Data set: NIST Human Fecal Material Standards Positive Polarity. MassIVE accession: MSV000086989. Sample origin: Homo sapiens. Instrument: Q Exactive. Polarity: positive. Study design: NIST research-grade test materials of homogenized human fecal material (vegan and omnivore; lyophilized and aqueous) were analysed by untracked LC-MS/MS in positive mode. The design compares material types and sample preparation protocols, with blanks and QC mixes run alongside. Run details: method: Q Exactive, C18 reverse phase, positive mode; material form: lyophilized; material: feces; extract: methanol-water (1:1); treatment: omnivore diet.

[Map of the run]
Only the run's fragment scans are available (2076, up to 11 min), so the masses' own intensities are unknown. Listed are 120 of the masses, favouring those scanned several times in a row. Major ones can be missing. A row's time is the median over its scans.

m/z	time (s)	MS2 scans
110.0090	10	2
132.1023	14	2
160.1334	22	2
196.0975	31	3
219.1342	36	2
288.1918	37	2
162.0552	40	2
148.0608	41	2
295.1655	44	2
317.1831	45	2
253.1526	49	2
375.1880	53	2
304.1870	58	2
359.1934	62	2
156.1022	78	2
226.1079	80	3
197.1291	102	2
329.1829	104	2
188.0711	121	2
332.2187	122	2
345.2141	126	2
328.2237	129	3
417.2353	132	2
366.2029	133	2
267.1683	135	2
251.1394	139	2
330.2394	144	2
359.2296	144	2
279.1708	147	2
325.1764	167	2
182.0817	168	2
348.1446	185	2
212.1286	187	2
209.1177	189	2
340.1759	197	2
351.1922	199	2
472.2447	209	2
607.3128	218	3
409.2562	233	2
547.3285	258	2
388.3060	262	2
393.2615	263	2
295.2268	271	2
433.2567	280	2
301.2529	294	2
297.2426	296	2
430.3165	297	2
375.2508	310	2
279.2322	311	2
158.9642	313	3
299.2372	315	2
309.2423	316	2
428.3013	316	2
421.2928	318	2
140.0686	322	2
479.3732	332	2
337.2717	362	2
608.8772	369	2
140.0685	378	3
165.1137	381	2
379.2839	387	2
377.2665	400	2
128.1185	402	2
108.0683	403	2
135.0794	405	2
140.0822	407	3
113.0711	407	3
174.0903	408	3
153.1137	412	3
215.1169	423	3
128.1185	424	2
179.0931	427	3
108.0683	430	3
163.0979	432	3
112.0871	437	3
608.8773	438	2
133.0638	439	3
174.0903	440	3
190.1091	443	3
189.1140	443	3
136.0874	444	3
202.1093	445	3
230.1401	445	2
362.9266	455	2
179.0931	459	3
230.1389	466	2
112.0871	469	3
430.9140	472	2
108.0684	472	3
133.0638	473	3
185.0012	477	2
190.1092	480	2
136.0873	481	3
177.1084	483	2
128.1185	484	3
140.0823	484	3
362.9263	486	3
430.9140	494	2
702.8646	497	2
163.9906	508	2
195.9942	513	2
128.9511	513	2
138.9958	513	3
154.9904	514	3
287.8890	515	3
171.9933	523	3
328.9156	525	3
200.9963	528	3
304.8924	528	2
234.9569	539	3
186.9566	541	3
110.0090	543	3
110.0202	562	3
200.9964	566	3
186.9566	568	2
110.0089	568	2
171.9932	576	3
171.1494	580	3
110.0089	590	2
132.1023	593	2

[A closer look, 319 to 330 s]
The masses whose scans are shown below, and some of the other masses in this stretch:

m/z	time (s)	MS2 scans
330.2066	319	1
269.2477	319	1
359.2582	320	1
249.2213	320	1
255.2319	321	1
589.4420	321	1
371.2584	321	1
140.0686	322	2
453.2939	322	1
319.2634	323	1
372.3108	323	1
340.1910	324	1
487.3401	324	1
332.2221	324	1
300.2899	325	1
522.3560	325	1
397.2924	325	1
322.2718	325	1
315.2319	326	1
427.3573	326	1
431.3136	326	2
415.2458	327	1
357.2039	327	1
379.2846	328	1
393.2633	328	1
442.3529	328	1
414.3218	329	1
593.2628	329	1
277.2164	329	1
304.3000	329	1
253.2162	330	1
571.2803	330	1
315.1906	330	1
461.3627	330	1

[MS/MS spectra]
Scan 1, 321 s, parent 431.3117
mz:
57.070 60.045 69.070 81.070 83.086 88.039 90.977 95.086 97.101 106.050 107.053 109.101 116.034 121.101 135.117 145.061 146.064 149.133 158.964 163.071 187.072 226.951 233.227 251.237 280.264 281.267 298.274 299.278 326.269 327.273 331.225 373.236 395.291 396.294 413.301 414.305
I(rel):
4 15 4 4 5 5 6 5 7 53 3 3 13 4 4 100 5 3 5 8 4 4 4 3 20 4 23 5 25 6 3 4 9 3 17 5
Likely formula C22H42N2O6 ([M+H]+, ion C22H43N2O6+). Confidence 0.99. Class: Carboxylic acids and derivatives.
Assigned peaks:
413.301 C22H41N2O5+
395.291 C22H39N2O4+
326.269 C19H36NO3+
298.274 C18H36NO2+
280.264 C18H34NO+
163.071 C5H11N2O4+
145.061 C5H9N2O3+
135.117 C10H15+
116.034 C4H6NO3+
106.050 C3H8NO3+
97.101 C7H13+
95.086 C7H11+
88.039 C3H6NO2+
83.086 C6H11+
81.070 C6H9+
69.070 C5H9+
60.045 C2H6NO+

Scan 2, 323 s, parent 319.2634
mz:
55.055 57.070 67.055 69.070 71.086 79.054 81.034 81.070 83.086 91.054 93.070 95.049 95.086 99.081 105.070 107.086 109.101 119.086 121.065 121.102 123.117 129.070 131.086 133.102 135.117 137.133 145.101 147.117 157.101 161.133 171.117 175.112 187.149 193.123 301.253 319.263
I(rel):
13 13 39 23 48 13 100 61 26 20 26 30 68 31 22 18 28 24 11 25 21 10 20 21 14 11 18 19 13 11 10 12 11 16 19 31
Ion formula C21H35O2+; adduct and structure open. Confidence 0.99.
Assigned peaks:
319.263 precursor
301.253 C21H33O+
193.123 C12H17O2+
187.149 C14H19+
175.112 C12H15O+
171.117 C13H15+
161.133 C12H17+
157.101 C12H13+
147.117 C11H15+
145.101 C11H13+
137.133 C10H17+
135.117 C10H15+
133.102 C10H13+
131.086 C10H11+
129.070 C10H9+
123.117 C9H15+
121.102 C9H13+
121.065 C8H9O+
119.086 C9H11+
109.101 C8H13+
107.086 C8H11+
105.070 C8H9+
99.081 C6H11O+
95.086 C7H11+
95.049 C6H7O+
93.070 C7H9+
91.054 C7H7+
83.086 C6H11+
81.070 C6H9+
81.034 C5H5O+
79.054 C6H7+
71.086 C5H11+
69.070 C5H9+
67.055 C5H7+
57.070 C4H9+
55.055 C4H7+

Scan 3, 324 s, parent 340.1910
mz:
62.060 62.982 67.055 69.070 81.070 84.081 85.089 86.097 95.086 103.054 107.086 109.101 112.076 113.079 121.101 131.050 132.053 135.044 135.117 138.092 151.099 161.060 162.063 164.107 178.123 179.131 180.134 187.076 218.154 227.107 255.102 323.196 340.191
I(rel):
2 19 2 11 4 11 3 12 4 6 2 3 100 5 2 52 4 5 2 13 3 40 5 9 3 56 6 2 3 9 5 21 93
Ion formula C21H26NO3+; adduct and structure open. Confidence 0.99. Class: Benzodioxoles.
Assigned peaks:
340.191 precursor
255.102 C16H15O3+
227.107 C15H15O2+
179.131 C11H17NO+•
164.107 C10H14NO+
161.060 C10H9O2+
138.092 C8H12NO+
135.044 C8H7O2+
131.050 C9H7O+
112.076 C6H10NO+
103.054 C8H7+
95.086 C7H11+
86.097 C5H12N+
84.081 C5H10N+
69.070 C5H9+

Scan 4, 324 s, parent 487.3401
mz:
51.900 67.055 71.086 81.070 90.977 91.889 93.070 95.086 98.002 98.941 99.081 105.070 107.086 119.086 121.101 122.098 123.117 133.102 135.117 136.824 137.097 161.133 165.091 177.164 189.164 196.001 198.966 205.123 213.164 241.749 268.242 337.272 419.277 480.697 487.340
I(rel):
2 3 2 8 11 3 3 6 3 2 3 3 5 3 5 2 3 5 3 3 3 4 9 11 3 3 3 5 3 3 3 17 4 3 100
Mass differences fit C5H8 to 419.277. Fragments with one fitting formula: 161.133 C12H17+, 137.097 C9H13O+, 135.117 C10H15+, 133.102 C10H13+, 123.117 C9H15+, 121.101 C9H13+, 119.086 C9H11+, 107.086 C8H11+, 105.070 C8H9+, 99.081 C6H11O+, 95.086 C7H11+, 93.070 C7H9+, 81.070 C6H9+, 71.086 C5H11+, 67.055 C5H7+.

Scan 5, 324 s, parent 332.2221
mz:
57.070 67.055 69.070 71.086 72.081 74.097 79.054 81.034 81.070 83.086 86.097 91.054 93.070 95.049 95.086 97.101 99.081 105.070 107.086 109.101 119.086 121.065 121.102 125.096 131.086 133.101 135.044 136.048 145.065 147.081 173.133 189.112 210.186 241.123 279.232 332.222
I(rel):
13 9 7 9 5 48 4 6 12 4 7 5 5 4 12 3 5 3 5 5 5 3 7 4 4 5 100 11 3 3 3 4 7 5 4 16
Ion formula C20H30NO3+; adduct and structure open. Confidence 1.00. Class: Benzodioxoles.
Assigned peaks:
332.222 precursor
210.186 C13H24NO+
135.044 C8H7O2+
133.101 C10H13+
131.086 C10H11+
121.102 C9H13+
119.086 C9H11+
109.101 C8H13+
107.086 C8H11+
99.081 C6H11O+
95.086 C7H11+
95.049 C6H7O+
93.070 C7H9+
91.054 C7H7+
86.097 C5H12N+
83.086 C6H11+
81.070 C6H9+
81.034 C5H5O+
74.097 C4H12N+
72.081 C4H10N+
71.086 C5H11+
69.070 C5H9+
67.055 C5H7+
57.070 C4H9+

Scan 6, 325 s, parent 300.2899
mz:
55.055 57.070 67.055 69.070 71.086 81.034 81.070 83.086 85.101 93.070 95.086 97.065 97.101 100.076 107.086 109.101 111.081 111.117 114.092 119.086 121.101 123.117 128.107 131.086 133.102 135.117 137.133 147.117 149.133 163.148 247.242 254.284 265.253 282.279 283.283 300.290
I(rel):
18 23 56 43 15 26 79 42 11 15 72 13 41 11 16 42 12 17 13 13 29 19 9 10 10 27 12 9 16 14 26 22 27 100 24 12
Ion formula C18H38NO2+; adduct and structure open. Confidence 1.00.
Assigned peaks:
300.290 precursor
282.279 C18H36NO+
265.253 C18H33O+
254.284 C17H36N+
247.242 C18H31+
163.148 C12H19+
149.133 C11H17+
147.117 C11H15+
137.133 C10H17+
135.117 C10H15+
133.102 C10H13+
123.117 C9H15+
121.101 C9H13+
119.086 C9H11+
111.117 C8H15+
111.081 C7H11O+
109.101 C8H13+
107.086 C8H11+
97.101 C7H13+
97.065 C6H9O+
95.086 C7H11+
93.070 C7H9+
85.101 C6H13+
83.086 C6H11+
81.070 C6H9+
81.034 C5H5O+
71.086 C5H11+
69.070 C5H9+
67.055 C5H7+
57.070 C4H9+
55.055 C4H7+

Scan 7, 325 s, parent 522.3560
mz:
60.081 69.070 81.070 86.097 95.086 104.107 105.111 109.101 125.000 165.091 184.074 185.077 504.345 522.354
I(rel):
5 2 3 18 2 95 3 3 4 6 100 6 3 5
LPC 18:1, C26H52NO7P, [M+H]+; lysophosphatidylcholine by its class-specific fragments.
Assigned peaks:
522.354 precursor
184.074 C5H15NO4P+
165.091 C10H13O2+
125.000 C2H6O4P+
104.107 C5H14NO+
86.097 C5H12N+
60.081 C3H10N+

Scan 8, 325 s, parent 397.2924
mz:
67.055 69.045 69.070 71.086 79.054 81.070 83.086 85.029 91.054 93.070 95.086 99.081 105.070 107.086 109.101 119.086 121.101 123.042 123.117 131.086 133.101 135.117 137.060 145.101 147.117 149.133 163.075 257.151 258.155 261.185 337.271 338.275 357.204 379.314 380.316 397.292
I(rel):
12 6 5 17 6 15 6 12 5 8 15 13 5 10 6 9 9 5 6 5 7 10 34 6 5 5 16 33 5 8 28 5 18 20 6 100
Mass differences fit C2H4O2 to 337.271. Fragments with one fitting formula: 149.133 C11H17+, 147.117 C11H15+, 145.101 C11H13+, 137.060 C8H9O2+, 135.117 C10H15+, 133.101 C10H13+, 131.086 C10H11+, 123.117 C9H15+, 121.101 C9H13+, 119.086 C9H11+, 109.101 C8H13+, 107.086 C8H11+, 105.070 C8H9+, 99.081 C6H11O+, 95.086 C7H11+, 93.070 C7H9+, 91.054 C7H7+, 85.029 C4H5O2+, 83.086 C6H11+, 81.070 C6H9+, 79.054 C6H7+, 71.086 C5H11+, 69.070 C5H9+, 69.045 C3H5N2+, 67.055 C5H7+. Formula candidates: C19H37N6O3+ 0.14.

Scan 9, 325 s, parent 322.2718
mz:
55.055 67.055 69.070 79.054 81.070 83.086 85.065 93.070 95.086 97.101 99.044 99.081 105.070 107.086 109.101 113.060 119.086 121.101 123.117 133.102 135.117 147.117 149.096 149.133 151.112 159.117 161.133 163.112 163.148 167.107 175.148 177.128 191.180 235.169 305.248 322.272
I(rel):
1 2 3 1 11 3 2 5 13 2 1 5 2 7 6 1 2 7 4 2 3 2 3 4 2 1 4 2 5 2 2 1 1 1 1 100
Ion formula C18H37NNaO2+; adduct and structure open. This ion alone may not settle the call. Confidence 0.97.
Assigned peaks:
322.272 precursor
175.148 C13H19+
163.148 C12H19+
161.133 C12H17+
151.112 C10H15O+
149.133 C11H17+
147.117 C11H15+
135.117 C10H15+
133.102 C10H13+
123.117 C9H15+
121.101 C9H13+
119.086 C9H11+
113.060 C6H9O2+
109.101 C8H13+
107.086 C8H11+
105.070 C8H9+
99.081 C6H11O+
99.044 C5H7O2+
97.101 C7H13+
95.086 C7H11+
93.070 C7H9+
85.065 C5H9O+
83.086 C6H11+
81.070 C6H9+
79.054 C6H7+
69.070 C5H9+
67.055 C5H7+
55.055 C4H7+

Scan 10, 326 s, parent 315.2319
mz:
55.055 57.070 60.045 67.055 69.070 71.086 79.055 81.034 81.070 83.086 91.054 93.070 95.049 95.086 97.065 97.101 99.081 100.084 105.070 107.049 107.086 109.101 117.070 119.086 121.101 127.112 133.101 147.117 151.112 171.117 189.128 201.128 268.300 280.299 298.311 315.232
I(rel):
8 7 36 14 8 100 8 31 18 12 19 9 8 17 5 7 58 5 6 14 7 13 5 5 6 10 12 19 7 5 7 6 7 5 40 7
Ion formula C21H31O2+; adduct and structure open. Confidence 0.98.
Assigned peaks:
315.232 precursor
201.128 C14H17O+
189.128 C13H17O+
171.117 C13H15+
151.112 C10H15O+
147.117 C11H15+
133.101 C10H13+
127.112 C8H15O+
121.101 C9H13+
119.086 C9H11+
117.070 C9H9+
109.101 C8H13+
107.086 C8H11+
107.049 C7H7O+
105.070 C8H9+
99.081 C6H11O+
97.101 C7H13+
97.065 C6H9O+
95.086 C7H11+
95.049 C6H7O+
93.070 C7H9+
91.054 C7H7+
83.086 C6H11+
81.070 C6H9+
81.034 C5H5O+
79.055 C6H7+
71.086 C5H11+
69.070 C5H9+
67.055 C5H7+
57.070 C4H9+
55.055 C4H7+

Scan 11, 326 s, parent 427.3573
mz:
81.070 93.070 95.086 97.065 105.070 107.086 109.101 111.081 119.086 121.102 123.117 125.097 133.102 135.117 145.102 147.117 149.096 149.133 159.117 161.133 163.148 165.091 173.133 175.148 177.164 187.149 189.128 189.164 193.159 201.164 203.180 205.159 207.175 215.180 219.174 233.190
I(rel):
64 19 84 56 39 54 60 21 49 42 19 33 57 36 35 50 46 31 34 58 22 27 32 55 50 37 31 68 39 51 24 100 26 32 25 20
Ion formula C29H47O2+; adduct and structure open. Confidence 1.00.
Assigned peaks:
233.190 C16H25O+
219.174 C15H23O+
215.180 C16H23+
207.175 C14H23O+
205.159 C14H21O+
203.180 C15H23+
201.164 C15H21+
193.159 C13H21O+
189.164 C14H21+
189.128 C13H17O+
187.149 C14H19+
177.164 C13H21+
175.148 C13H19+
173.133 C13H17+
165.091 C10H13O2+
163.148 C12H19+
161.133 C12H17+
159.117 C12H15+
149.133 C11H17+
149.096 C10H13O+
147.117 C11H15+
145.102 C11H13+
135.117 C10H15+
133.102 C10H13+
125.097 C8H13O+
123.117 C9H15+
121.102 C9H13+
119.086 C9H11+
111.081 C7H11O+
109.101 C8H13+
107.086 C8H11+
105.070 C8H9+
97.065 C6H9O+
95.086 C7H11+
93.070 C7H9+
81.070 C6H9+

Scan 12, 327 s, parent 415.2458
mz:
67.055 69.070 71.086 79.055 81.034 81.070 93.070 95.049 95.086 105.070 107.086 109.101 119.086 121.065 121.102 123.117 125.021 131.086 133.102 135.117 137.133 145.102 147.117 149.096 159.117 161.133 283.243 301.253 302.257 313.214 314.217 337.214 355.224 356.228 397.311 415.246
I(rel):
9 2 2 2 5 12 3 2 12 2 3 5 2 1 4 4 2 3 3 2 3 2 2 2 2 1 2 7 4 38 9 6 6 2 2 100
Likely formula C23H36O5 ([M+Na]+, ion C23H36NaO5+). Confidence 0.77.
Assigned peaks:
415.246 precursor
355.224 C21H32NaO3+
337.214 C21H30NaO2+
313.214 C19H30NaO2+
301.253 C21H33O+
283.243 C21H31+
159.117 C12H15+
149.096 C10H13O+
147.117 C11H15+
145.102 C11H13+
137.133 C10H17+
135.117 C10H15+
133.102 C10H13+
131.086 C10H11+
125.021 C4H6NaO3+
123.117 C9H15+
121.102 C9H13+
119.086 C9H11+
109.101 C8H13+
107.086 C8H11+
105.070 C8H9+
95.086 C7H11+
95.049 C6H7O+
93.070 C7H9+
81.070 C6H9+
81.034 C5H5O+
79.055 C6H7+
71.086 C5H11+
69.070 C5H9+
67.055 C5H7+

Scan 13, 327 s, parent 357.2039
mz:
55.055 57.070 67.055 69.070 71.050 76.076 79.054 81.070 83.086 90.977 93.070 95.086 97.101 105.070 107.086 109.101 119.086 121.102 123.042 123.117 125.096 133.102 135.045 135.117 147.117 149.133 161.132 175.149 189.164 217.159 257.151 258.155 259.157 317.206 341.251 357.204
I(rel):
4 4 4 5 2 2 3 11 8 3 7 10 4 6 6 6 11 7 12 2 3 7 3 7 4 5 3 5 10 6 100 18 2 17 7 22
Likely formula C20H30O4 ([M+Na]+, ion C20H30NaO4+). Confidence 0.97.
Ranked candidates for C20H30O4 [M+Na]+:
CC=C(C)C(=O)OC1C=C(C(=O)O)CCC=C(C)CCCC1(C)C (23%)
Lapidine, CC=C(C)C(=O)OC1CC(C)=CC(=O)C2(C)CCC(O)(C(C)C)C12 (8%)
not listed (69%)
Assigned peaks:
357.204 precursor
257.151 C15H22NaO2+
217.159 C15H21O+
189.164 C14H21+
175.149 C13H19+
149.133 C11H17+
147.117 C11H15+
135.117 C10H15+
133.102 C10H13+
123.042 C5H8NaO2+
121.102 C9H13+
119.086 C9H11+
109.101 C8H13+
107.086 C8H11+
105.070 C8H9+
97.101 C7H13+
95.086 C7H11+
93.070 C7H9+
83.086 C6H11+
81.070 C6H9+
69.070 C5H9+

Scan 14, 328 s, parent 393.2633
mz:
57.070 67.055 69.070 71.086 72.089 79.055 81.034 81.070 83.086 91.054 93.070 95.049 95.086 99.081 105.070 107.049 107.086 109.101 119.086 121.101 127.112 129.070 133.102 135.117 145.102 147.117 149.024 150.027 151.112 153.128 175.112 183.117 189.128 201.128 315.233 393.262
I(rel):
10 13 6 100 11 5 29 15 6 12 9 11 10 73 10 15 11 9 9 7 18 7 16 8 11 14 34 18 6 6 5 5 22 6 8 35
Appears at about the same time as scan 12, and the two masses fit one molecule, C23H36O5, as [M+Na]+ there and [M+H]+ here. Going by this scan only: Ion formula probably C21H38NaO5+. This scan alone may not settle the call. Confidence 0.70.
Assigned peaks:
393.262 precursor
315.233 C21H31O2+
201.128 C14H17O+
189.128 C13H17O+
183.117 C14H15+
175.112 C12H15O+
153.128 C10H17O+
151.112 C10H15O+
147.117 C11H15+
145.102 C11H13+
135.117 C10H15+
133.102 C10H13+
129.070 C10H9+
127.112 C8H15O+
121.101 C9H13+
119.086 C9H11+
109.101 C8H13+
107.086 C8H11+
107.049 C7H7O+
105.070 C8H9+
99.081 C6H11O+
95.086 C7H11+
95.049 C6H7O+
93.070 C7H9+
91.054 C7H7+
83.086 C6H11+
81.070 C6H9+
81.034 C5H5O+
79.055 C6H7+
71.086 C5H11+
69.070 C5H9+
67.055 C5H7+
57.070 C4H9+

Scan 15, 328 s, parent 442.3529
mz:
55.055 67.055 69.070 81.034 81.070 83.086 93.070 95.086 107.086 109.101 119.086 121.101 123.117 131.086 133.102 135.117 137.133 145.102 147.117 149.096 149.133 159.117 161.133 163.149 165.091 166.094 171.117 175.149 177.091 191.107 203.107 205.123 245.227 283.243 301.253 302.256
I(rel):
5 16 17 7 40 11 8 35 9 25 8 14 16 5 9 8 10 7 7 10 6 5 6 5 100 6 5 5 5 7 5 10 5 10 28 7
Formula candidates: C25H48NO5+ 0.84. Assuming C25H48NO5+: peaks explained: 205.123 C13H17O2+, 203.107 C13H15O2+, 191.107 C12H15O2+, 177.091 C11H13O2+, 175.149 C13H19+, 171.117 C13H15+, 165.091 C10H13O2+, 163.149 C12H19+, 161.133 C12H17+, 159.117 C12H15+, 149.133 C11H17+, 149.096 C10H13O+, 147.117 C11H15+, 145.102 C11H13+, 137.133 C10H17+, 135.117 C10H15+, 133.102 C10H13+, 131.086 C10H11+, 123.117 C9H15+, 121.101 C9H13+, 119.086 C9H11+, 109.101 C8H13+, 107.086 C8H11+, 95.086 C7H11+, 93.070 C7H9+, 83.086 C6H11+, 81.070 C6H9+, 81.034 C5H5O+, 69.070 C5H9+, 67.055 C5H7+, 55.055 C4H7+. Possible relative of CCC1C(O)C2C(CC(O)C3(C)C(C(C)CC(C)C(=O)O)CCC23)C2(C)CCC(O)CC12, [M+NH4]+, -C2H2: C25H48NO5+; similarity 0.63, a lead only.

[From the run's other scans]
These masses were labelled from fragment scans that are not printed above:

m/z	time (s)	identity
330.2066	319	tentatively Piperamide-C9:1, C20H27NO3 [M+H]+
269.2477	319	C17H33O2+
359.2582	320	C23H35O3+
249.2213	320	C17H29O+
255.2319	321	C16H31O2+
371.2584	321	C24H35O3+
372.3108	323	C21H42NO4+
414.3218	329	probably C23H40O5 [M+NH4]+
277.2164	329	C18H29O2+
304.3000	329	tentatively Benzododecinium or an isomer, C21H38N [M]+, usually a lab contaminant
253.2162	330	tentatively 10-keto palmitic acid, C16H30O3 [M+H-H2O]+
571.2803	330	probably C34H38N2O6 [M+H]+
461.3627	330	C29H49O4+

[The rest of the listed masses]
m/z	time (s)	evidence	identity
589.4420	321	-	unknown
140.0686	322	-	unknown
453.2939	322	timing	probably [M+Na]+ of the molecule that gives 431.3136 (C22H42N2O6)
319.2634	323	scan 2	C21H35O2+
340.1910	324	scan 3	C21H26NO3+
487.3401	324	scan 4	unknown
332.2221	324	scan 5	C20H30NO3+
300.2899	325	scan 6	C18H38NO2+
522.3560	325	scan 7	LPC 18:1, C26H52NO7P [M+H]+
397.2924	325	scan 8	unknown
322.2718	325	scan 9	probably C18H37NNaO2+
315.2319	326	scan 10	C21H31O2+
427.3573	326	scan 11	C29H47O2+
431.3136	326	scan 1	probably C22H42N2O6 [M+H]+
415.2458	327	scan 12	probably C23H36O5 [M+Na]+
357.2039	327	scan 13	probably C20H30O4 [M+Na]+
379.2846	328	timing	probably [M+H-H2O]+ of the molecule that gives 414.3218 (C23H40O5)
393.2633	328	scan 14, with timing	tentatively C21H38NaO5+, though it may just be [M+H]+ of the molecule that gives 415.2458 (C23H36O5)
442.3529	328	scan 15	unknown
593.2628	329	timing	probably [M+Na]+ of the molecule that gives 571.2803 (C34H38N2O6)
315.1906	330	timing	probably [M+2Na-H]+ of the molecule that gives 253.2162 (tentatively 10-keto palmitic acid)

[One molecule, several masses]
- At 326 s, 2 masses probably come from one molecule, C22H42N2O6: 431.3136 [M+H]+ and 453.2939 [M+Na]+.
- At 329 s, 2 masses probably come from one molecule, C23H40O5: 414.3218 [M+NH4]+ and 379.2846 [M+H-H2O]+.
- At 330 s, 2 masses probably come from one molecule, tentatively 10-keto palmitic acid (C16H30O3): 253.2162 [M+H-H2O]+ and 315.1906 [M+2Na-H]+.
- At 330 s, 2 masses probably come from one molecule, C34H38N2O6: 571.2803 [M+H]+ and 593.2628 [M+Na]+.